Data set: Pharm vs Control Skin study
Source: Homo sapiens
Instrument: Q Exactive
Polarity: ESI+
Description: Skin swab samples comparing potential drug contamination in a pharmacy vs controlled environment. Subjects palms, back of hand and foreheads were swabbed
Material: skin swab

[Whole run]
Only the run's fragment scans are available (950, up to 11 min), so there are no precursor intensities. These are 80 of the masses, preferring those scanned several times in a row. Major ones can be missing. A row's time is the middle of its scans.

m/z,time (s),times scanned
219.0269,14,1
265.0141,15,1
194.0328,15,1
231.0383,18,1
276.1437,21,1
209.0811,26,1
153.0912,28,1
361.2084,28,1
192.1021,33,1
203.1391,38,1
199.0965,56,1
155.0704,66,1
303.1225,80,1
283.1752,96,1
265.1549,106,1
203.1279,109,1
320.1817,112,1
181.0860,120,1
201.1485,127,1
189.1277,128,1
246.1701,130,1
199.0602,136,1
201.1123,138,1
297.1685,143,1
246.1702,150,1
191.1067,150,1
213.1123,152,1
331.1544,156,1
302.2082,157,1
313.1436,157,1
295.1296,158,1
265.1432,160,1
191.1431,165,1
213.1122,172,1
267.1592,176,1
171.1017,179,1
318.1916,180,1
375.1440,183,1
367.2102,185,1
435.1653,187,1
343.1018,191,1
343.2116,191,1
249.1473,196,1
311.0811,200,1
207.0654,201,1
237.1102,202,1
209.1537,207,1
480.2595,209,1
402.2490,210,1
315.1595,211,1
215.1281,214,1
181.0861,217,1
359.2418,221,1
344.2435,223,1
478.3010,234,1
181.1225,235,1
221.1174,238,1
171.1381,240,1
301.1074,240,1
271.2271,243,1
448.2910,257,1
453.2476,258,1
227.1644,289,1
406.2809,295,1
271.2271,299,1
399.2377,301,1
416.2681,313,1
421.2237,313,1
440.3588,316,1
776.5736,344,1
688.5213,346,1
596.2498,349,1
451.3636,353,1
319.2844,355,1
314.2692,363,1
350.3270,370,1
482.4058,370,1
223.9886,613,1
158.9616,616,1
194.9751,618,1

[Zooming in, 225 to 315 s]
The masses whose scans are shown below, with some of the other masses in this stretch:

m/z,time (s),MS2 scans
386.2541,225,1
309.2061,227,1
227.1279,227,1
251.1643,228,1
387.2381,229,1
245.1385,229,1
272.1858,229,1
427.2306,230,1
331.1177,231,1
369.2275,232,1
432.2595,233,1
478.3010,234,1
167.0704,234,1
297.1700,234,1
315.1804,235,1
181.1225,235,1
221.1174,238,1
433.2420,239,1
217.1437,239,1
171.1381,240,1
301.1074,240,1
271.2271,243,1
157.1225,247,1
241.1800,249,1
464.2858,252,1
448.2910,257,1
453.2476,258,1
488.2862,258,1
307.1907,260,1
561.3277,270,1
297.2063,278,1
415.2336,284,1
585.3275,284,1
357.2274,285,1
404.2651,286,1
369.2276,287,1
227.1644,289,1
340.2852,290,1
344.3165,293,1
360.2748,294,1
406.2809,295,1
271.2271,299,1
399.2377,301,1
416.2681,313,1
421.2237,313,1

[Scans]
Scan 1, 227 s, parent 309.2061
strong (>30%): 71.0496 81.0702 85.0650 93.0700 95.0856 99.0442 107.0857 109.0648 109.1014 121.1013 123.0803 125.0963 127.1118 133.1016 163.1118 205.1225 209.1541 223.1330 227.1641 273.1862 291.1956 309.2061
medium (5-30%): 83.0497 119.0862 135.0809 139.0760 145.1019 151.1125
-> Ion formula C18H29O4+; adduct and structure open. (p = 0.98).
Peaks:
- 71.0496 C4H7O+
- 81.0702 C6H9+
- 83.0497 C5H7O+
- 85.0650 C5H9O+
- 93.0700 C7H9+
- 95.0856 C7H11+
- 99.0442 C5H7O2+
- 107.0857 C8H11+
- 109.0648 C7H9O+
- 109.1014 C8H13+
- 119.0862 C9H11+
- 121.1013 C9H13+
- 125.0963 C8H13O+
- 127.1118 C8H15O+
- 133.1016 C10H13+
- 135.0809 C9H11O+
- 139.0760 C8H11O2+
- 145.1019 C11H13+
- 151.1125 C10H15O+
- 163.1118 C11H15O+
- 205.1225 C13H17O2+
- 209.1541 C13H21O2+
- 223.1330 C13H19O3+ loss of C5H10O
- 227.1641 C13H23O3+ loss of C5H6O
- 273.1862 C18H25O2+ loss of 2 H2O
- 291.1956 C18H27O3+ loss of H2O
- 309.2061 C18H29O4+ (precursor)

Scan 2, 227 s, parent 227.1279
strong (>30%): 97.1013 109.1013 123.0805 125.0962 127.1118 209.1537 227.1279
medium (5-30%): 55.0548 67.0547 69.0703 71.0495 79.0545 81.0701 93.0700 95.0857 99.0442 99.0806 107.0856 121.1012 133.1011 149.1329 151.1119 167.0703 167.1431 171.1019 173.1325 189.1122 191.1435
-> Ion formula C12H19O4+; adduct and structure open. Possibly formed in the source. (p = 1.00).
Peaks:
- 55.0548 C4H7+
- 67.0547 C5H7+
- 69.0703 C5H9+
- 71.0495 C4H7O+
- 79.0545 C6H7+
- 81.0701 C6H9+
- 93.0700 C7H9+
- 95.0857 C7H11+
- 97.1013 C7H13+
- 99.0442 C5H7O2+
- 99.0806 C6H11O+
- 107.0856 C8H11+
- 109.1013 C8H13+
- 121.1012 C9H13+
- 125.0962 C8H13O+
- 127.1118 C8H15O+
- 133.1011 C10H13+ loss of C2H6O4
- 149.1329 C11H17+ loss of CH2O4
- 151.1119 C10H15O+ loss of C2H4O3
- 167.0703 C9H11O3+ loss of C3H8O
- 171.1019 C9H15O3+ loss of C3H4O
- 189.1122 C9H17O4+ loss of C3H2
- 227.1279 C12H19O4+ (precursor)

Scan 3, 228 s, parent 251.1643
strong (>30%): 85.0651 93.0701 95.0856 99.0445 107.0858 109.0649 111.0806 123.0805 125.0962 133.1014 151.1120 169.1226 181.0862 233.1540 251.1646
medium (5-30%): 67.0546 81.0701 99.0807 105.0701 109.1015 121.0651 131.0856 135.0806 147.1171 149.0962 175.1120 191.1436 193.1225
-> Ion formula C15H23O3+; adduct and structure open. (p = 1.00).
Peaks:
- 67.0546 C5H7+
- 81.0701 C6H9+
- 85.0651 C5H9O+
- 93.0701 C7H9+
- 95.0856 C7H11+
- 99.0445 C5H7O2+
- 99.0807 C6H11O+
- 105.0701 C8H9+
- 107.0858 C8H11+
- 109.0649 C7H9O+
- 109.1015 C8H13+
- 111.0806 C7H11O+
- 121.0651 C8H9O+
- 125.0962 C8H13O+
- 131.0856 C10H11+
- 133.1014 C10H13+
- 135.0806 C9H11O+
- 147.1171 C11H15+
- 149.0962 C10H13O+
- 151.1120 C10H15O+
- 169.1226 C10H17O2+ loss of C5H6O
- 175.1120 C12H15O+ loss of C3H8O2
- 181.0862 C10H13O3+ loss of C5H10
- 191.1436 C13H19O+ loss of C2H4O2
- 193.1225 C12H17O2+ loss of C3H6O
- 233.1540 C15H21O2+ loss of H2O
- 251.1646 C15H23O3+ (precursor)

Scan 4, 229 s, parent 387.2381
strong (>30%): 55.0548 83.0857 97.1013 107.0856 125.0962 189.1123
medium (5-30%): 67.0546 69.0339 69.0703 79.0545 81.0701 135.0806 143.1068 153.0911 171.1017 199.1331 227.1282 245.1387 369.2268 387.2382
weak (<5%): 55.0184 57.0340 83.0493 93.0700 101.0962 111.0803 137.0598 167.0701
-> Ion formula C20H35O7+; adduct and structure open. (p = 1.00).
Peaks:
- 55.0548 C4H7+
- 67.0546 C5H7+
- 69.0339 C4H5O+
- 69.0703 C5H9+
- 79.0545 C6H7+
- 81.0701 C6H9+
- 83.0857 C6H11+
- 97.1013 C7H13+
- 107.0856 C8H11+
- 125.0962 C8H13O+
- 135.0806 C9H11O+
- 143.1068 C8H15O2+
- 153.0911 C9H13O2+
- 171.1017 C9H15O3+
- 189.1123 C9H17O4+
- 199.1331 C11H19O3+
- 227.1282 C12H19O4+
- 245.1387 C12H21O5+
- 369.2268 C20H33O6+ loss of H2O
- 387.2382 C20H35O7+ (precursor)

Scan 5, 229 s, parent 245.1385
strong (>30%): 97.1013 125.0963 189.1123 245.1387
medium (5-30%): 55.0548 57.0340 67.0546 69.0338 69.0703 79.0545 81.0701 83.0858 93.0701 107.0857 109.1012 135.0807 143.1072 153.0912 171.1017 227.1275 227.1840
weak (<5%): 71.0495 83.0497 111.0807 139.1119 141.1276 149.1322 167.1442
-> Level 3: related to the [M+H]+ ion of Diethyl 2-methyl-3-oxosuccinate, CCOC(=O)C(=O)C(C)C(=O)OCC, with +C3H6 (+42.0470 Da). 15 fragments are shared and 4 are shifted. Likely C12H20O5, observed as [M+H]+. The scaffold is a hypothesis.
Peaks:
- 55.0548 C4H7+
- 57.0340 C3H5O+
- 67.0546 C5H7+
- 69.0338 C4H5O+
- 69.0703 C5H9+
- 71.0495 C4H7O+
- 79.0545 C6H7+
- 81.0701 C6H9+
- 83.0858 C6H11+
- 93.0701 C7H9+
- 97.1013 C7H13+
- 107.0857 C8H11+
- 109.1012 C8H13+
- 111.0807 C7H11O+
- 125.0963 C8H13O+
- 135.0807 C9H11O+
- 149.1322 C11H17+ loss of CH4O5
- 153.0912 C9H13O2+ loss of C3H8O3
- 167.1442 C11H19O+ loss of CH2O4
- 171.1017 C9H15O3+ loss of C3H6O2
- 189.1123 C9H17O4+ loss of C3H4O
- 245.1387 C12H21O5+ (precursor)

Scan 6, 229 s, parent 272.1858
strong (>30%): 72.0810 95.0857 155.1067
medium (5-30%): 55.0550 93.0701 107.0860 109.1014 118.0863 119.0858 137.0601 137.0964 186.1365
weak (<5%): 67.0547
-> Likely formula C14H25NO4 ([M+H]+, ion C14H26NO4+). (p = 0.95). Class: Carboxylic acids and derivatives.
Peaks:
- 55.0550 C4H7+
- 67.0547 C5H7+
- 72.0810 C4H10N+
- 93.0701 C7H9+
- 95.0857 C7H11+
- 107.0860 C8H11+
- 109.1014 C8H13+
- 118.0863 C5H12NO2+
- 119.0858 C9H11+
- 137.0601 C8H9O2+
- 137.0964 C9H13O+
- 155.1067 C9H15O2+

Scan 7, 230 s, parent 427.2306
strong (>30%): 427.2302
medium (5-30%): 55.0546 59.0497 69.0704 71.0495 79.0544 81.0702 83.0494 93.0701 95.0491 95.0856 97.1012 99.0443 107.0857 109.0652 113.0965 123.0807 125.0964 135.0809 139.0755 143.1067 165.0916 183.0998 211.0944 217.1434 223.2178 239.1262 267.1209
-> Likely formula C20H36O8 ([M+Na]+, ion C20H36NaO8+). (p = 0.91).
Peaks:
- 55.0546 C4H7+
- 59.0497 C3H7O+
- 69.0704 C5H9+
- 71.0495 C4H7O+
- 79.0544 C6H7+
- 81.0702 C6H9+
- 83.0494 C5H7O+
- 93.0701 C7H9+
- 95.0491 C6H7O+
- 95.0856 C7H11+
- 97.1012 C7H13+
- 99.0443 C5H7O2+
- 107.0857 C8H11+
- 109.0652 C7H9O+
- 113.0965 C7H13O+
- 125.0964 C8H13O+
- 135.0809 C9H11O+
- 139.0755 C8H11O2+
- 143.1067 C8H15O2+
- 165.0916 C10H13O2+
- 183.0998 C8H16NaO3+
- 211.0944 C9H16NaO4+
- 217.1434 C11H21O4+
- 239.1262 C11H20NaO4+
- 267.1209 C12H20NaO5+
- 427.2302 C20H36NaO8+ (precursor)

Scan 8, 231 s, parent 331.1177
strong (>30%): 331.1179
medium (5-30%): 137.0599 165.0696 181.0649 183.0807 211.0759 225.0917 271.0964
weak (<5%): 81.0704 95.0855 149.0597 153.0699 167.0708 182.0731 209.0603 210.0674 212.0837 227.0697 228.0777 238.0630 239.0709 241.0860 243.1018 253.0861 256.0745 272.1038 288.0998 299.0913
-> Likely formula C18H18O6 ([M+H]+, ion C18H19O6+). (p = 0.74).
Peaks:
- 81.0704 C6H9+
- 95.0855 C7H11+
- 137.0599 C8H9O2+
- 149.0597 C9H9O2+
- 153.0699 C12H9+
- 165.0696 C13H9+
- 167.0708 C9H11O3+
- 181.0649 C13H9O+
- 182.0731 C13H10O+•
- 183.0807 C13H11O+
- 209.0603 C14H9O2+
- 210.0674 C14H10O2+•
- 211.0759 C14H11O2+
- 212.0837 C14H12O2+•
- 225.0917 C15H13O2+
- 227.0697 C14H11O3+
- 228.0777 C14H12O3+•
- 238.0630 C15H10O3+•
- 239.0709 C15H11O3+ loss of C3H8O3
- 241.0860 C15H13O3+ loss of C3H6O3
- 243.1018 C15H15O3+ loss of C3H4O3
- 253.0861 C16H13O3+ loss of C2H6O3
- 271.0964 C16H15O4+ loss of C2H4O2
- 272.1038 C16H16O4+•
- 288.0998 C16H16O5+•
- 299.0913 C17H15O5+ loss of CH4O
- 331.1179 C18H19O6+ (precursor)

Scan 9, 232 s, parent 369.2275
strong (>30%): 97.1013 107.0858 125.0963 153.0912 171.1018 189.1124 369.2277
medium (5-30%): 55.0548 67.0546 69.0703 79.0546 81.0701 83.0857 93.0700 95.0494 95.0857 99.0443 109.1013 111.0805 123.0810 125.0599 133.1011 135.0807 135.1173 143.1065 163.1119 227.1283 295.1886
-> Level 3: related to the [M+H-H2O]+ ion of 2-[5-[2-[2-[5-(2-oxopropyl)oxolan-2-yl]propanoyloxy]butyl]oxolan-2-yl]propanoic acid, CCC(CC1CCC(C(C)C(=O)O)O1)OC(=O)C(C)C1CCC(CC(C)=O)O1, with -C (-12.0000 Da). (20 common, 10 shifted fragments) Ion formula C20H33O6+. Treat the relationship as a lead only.
Peaks:
- 55.0548 C4H7+
- 67.0546 C5H7+
- 69.0703 C5H9+
- 79.0546 C6H7+
- 81.0701 C6H9+
- 83.0857 C6H11+
- 93.0700 C7H9+
- 95.0494 C6H7O+
- 95.0857 C7H11+
- 97.1013 C7H13+
- 99.0443 C5H7O2+
- 107.0858 C8H11+
- 109.1013 C8H13+
- 111.0805 C7H11O+
- 125.0599 C7H9O2+
- 125.0963 C8H13O+
- 133.1011 C10H13+
- 135.0807 C9H11O+
- 135.1173 C10H15+
- 153.0912 C9H13O2+
- 163.1119 C11H15O+
- 171.1018 C9H15O3+
- 189.1124 C9H17O4+
- 369.2277 C20H33O6+ (precursor)

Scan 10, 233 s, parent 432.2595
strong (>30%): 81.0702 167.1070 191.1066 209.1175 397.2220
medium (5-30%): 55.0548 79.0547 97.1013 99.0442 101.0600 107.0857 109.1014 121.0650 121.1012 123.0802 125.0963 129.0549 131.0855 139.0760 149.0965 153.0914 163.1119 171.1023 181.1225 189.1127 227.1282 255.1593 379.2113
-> Likely formula C21H34O8 ([M+NH4]+, ion C21H38NO8+). (p = 0.99).
Peaks:
- 55.0548 C4H7+
- 79.0547 C6H7+
- 81.0702 C6H9+
- 97.1013 C7H13+
- 99.0442 C5H7O2+
- 101.0600 C5H9O2+
- 107.0857 C8H11+
- 109.1014 C8H13+
- 121.0650 C8H9O+
- 121.1012 C9H13+
- 125.0963 C8H13O+
- 129.0549 C6H9O3+
- 131.0855 C10H11+
- 139.0760 C8H11O2+
- 149.0965 C10H13O+
- 153.0914 C9H13O2+
- 163.1119 C11H15O+
- 167.1070 C10H15O2+
- 171.1023 C9H15O3+
- 181.1225 C11H17O2+
- 189.1127 C9H17O4+
- 191.1066 C12H15O2+
- 209.1175 C12H17O3+
- 227.1282 C12H19O4+
- 255.1593 C14H23O4+
- 379.2113 C21H31O6+ loss of 2 H2O + NH3
- 397.2220 C21H33O7+ loss of H2O + NH3

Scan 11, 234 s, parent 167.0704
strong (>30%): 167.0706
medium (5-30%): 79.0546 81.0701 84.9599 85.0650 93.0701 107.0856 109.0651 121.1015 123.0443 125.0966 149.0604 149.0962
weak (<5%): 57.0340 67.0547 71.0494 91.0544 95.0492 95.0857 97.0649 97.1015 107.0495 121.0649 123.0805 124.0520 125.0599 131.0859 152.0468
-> Ion formula C9H11O3+; adduct and structure open. Possibly formed in the source. (p = 1.00).
Peaks:
- 57.0340 C3H5O+
- 67.0547 C5H7+
- 71.0494 C4H7O+ loss of C5H4O2
- 79.0546 C6H7+ loss of C3H4O3
- 81.0701 C6H9+ loss of C3H2O3
- 85.0650 C5H9O+ loss of C4H2O2
- 91.0544 C7H7+ loss of C2H4O3
- 93.0701 C7H9+ loss of C2H2O3
- 95.0492 C6H7O+ loss of C3H4O2
- 95.0857 C7H11+ loss of C2O3
- 97.0649 C6H9O+ loss of C3H2O2
- 107.0495 C7H7O+ loss of C2H4O2
- 109.0651 C7H9O+ loss of C2H2O2
- 121.0649 C8H9O+ loss of CH2O2
- 123.0443 C7H7O2+ loss of C2H4O
- 124.0520 C7H8O2+•
- 125.0599 C7H9O2+ loss of C2H2O
- 149.0604 C9H9O2+ loss of H2O
- 152.0468 C8H8O3+•
- 167.0706 C9H11O3+ (precursor)

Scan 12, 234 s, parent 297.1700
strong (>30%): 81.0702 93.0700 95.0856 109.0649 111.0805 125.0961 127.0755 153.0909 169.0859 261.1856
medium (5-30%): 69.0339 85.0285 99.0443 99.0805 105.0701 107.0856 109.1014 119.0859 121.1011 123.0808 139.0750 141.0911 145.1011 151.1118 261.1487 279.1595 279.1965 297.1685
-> Ion formula C16H25O5+; adduct and structure open. (p = 0.99).
Peaks:
- 69.0339 C4H5O+
- 81.0702 C6H9+
- 85.0285 C4H5O2+
- 93.0700 C7H9+
- 95.0856 C7H11+
- 99.0443 C5H7O2+
- 99.0805 C6H11O+
- 105.0701 C8H9+
- 107.0856 C8H11+
- 109.0649 C7H9O+
- 109.1014 C8H13+
- 111.0805 C7H11O+
- 119.0859 C9H11+
- 121.1011 C9H13+
- 125.0961 C8H13O+
- 127.0755 C7H11O2+
- 139.0750 C8H11O2+
- 141.0911 C8H13O2+
- 145.1011 C11H13+
- 151.1118 C10H15O+
- 153.0909 C9H13O2+
- 169.0859 C9H13O3+
- 261.1487 C16H21O3+ loss of 2 H2O
- 279.1595 C16H23O4+ loss of H2O
- 297.1685 C16H25O5+ (precursor)

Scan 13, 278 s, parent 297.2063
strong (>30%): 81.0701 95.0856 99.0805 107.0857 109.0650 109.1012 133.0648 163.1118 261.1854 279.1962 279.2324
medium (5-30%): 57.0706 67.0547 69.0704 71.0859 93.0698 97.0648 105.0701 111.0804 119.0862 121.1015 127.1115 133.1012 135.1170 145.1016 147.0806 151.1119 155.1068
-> Ion formula C17H29O4+; adduct and structure open. This scan alone may not settle the call. (p = 0.96).
Peaks:
- 57.0706 C4H9+
- 67.0547 C5H7+
- 69.0704 C5H9+
- 71.0859 C5H11+
- 81.0701 C6H9+
- 93.0698 C7H9+
- 95.0856 C7H11+
- 97.0648 C6H9O+
- 99.0805 C6H11O+
- 105.0701 C8H9+
- 107.0857 C8H11+
- 109.0650 C7H9O+
- 109.1012 C8H13+
- 111.0804 C7H11O+
- 119.0862 C9H11+
- 121.1015 C9H13+
- 127.1115 C8H15O+
- 133.0648 C9H9O+
- 133.1012 C10H13+
- 135.1170 C10H15+
- 145.1016 C11H13+
- 147.0806 C10H11O+
- 151.1119 C10H15O+
- 155.1068 C9H15O2+
- 163.1118 C11H15O+
- 261.1854 C17H25O2+ loss of 2 H2O
- 279.1962 C17H27O3+ loss of H2O

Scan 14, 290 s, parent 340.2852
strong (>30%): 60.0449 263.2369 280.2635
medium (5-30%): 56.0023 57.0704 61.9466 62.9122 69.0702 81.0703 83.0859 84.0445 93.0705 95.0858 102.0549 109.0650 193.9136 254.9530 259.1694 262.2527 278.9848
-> Tentatively the lipid Cer 20:2;O2 (C20H37NO3, [M+H]+). (p = 0.60).
Peaks:
- 57.0704 C4H9+
- 60.0449 C2H6NO+
- 69.0702 C5H9+
- 81.0703 C6H9+
- 83.0859 C6H11+
- 84.0445 C4H6NO+
- 93.0705 C7H9+
- 95.0858 C7H11+
- 102.0549 C4H8NO2+
- 109.0650 C7H9O+
- 262.2527 C18H32N+ loss of C2H6O3
- 263.2369 C18H31O+ loss of C2H7NO2
- 280.2635 C18H34NO+ loss of C2H4O2

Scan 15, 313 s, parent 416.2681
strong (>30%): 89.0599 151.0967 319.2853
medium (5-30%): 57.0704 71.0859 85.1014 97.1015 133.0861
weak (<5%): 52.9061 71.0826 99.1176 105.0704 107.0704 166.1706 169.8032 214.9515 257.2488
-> [M+NH4]+ of C18H38O7S; a weak lead is 2-[2-(2-dodecoxyethoxy)ethoxy]ethyl hydrogen sulfate, CCCCCCCCCCCCOCCOCCOCCOS(=O)(=O)O or something close to it. (p = 0.69). Class: Organic sulfuric acids and derivatives.
Peaks:
- 57.0704 C4H9+
- 71.0859 C5H11+
- 85.1014 C6H13+
- 89.0599 C4H9O2+
- 97.1015 C7H13+
- 107.0704 C4H11O3+
- 133.0861 C6H13O3+
- 151.0967 C6H15O4+
- 319.2853 C18H39O4+ loss of H3NO3S

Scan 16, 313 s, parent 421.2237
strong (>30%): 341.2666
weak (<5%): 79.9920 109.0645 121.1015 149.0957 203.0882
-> Comes out with scan 15, and the two masses fit one molecule, C18H38O7S, as [M+NH4]+ there and [M+Na]+ here. [M+Na]+ of C18H38O7S; a weak lead is 2-[2-(2-dodecoxyethoxy)ethoxy]ethyl hydrogen sulfate, CCCCCCCCCCCCOCCOCCOCCOS(=O)(=O)O or something close to it. (p = 0.65). Class: Organic sulfuric acids and derivatives. Another ion of the same compound would help confirm this.
Peaks:
- 109.0645 C7H9O+
- 121.1015 C9H13+
- 149.0957 C10H13O+
- 203.0882 C13H15S+
- 341.2666 C18H38NaO4+ loss of SO3

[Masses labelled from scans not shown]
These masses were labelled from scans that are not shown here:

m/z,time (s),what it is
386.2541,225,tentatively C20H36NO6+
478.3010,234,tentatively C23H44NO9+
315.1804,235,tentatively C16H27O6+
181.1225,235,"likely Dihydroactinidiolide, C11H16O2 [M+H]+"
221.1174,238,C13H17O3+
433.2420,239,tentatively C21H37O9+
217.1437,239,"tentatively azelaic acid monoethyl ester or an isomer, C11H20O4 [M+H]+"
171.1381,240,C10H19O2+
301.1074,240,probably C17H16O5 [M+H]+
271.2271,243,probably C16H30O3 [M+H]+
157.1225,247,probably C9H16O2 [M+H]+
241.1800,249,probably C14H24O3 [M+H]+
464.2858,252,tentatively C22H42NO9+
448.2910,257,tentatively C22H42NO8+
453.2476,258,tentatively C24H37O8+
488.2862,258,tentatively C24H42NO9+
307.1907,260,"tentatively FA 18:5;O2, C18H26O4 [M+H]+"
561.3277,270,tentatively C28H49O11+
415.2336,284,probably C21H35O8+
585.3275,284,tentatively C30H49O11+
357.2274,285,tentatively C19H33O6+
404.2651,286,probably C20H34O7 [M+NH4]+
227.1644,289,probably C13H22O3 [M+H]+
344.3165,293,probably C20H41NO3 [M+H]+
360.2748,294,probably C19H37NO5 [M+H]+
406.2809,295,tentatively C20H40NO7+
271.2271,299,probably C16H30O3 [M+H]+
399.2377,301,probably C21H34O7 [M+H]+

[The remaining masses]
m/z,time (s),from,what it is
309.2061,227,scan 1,C18H29O4+
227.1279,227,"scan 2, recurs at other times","C12H19O4+ (perhaps background, or a peak's tail)"
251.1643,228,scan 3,C15H23O3+
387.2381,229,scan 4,C20H35O7+
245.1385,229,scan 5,probably C12H20O5 [M+H]+
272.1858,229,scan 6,probably C14H25NO4 [M+H]+
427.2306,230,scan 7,probably C20H36O8 [M+Na]+
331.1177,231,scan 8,probably C18H18O6 [M+H]+
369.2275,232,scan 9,C20H33O6+
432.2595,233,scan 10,probably C21H34O8 [M+NH4]+
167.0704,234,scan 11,C9H11O3+
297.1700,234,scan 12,C16H25O5+
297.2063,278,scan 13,probably C17H29O4+
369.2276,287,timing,probably [M+H-H2O]+ of the molecule that gives 404.2651 (C20H34O7)
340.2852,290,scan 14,"tentatively Cer 20:2;O2, C20H37NO3 [M+H]+"
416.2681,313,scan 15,"tentatively 2-[2-(2-dodecoxyethoxy)ethoxy]ethyl hydrogen sulfate or an isomer, C18H38O7S [M+NH4]+, usually a lab contaminant"
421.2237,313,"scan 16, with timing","probably [M+Na]+ of the molecule that gives 416.2681 (C18H38O7S), usually a lab contaminant"

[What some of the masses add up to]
- At 286 s, 2 masses probably come from one molecule, C20H34O7: 404.2651 [M+NH4]+ and 369.2276 [M+H-H2O]+.
- At 313 s, 2 masses probably come from one molecule, tentatively 2-[2-(2-dodecoxyethoxy)ethoxy]ethyl hydrogen sulfate or an isomer (C18H38O7S), usually a lab contaminant: 416.2681 [M+NH4]+ and 421.2237 [M+Na]+.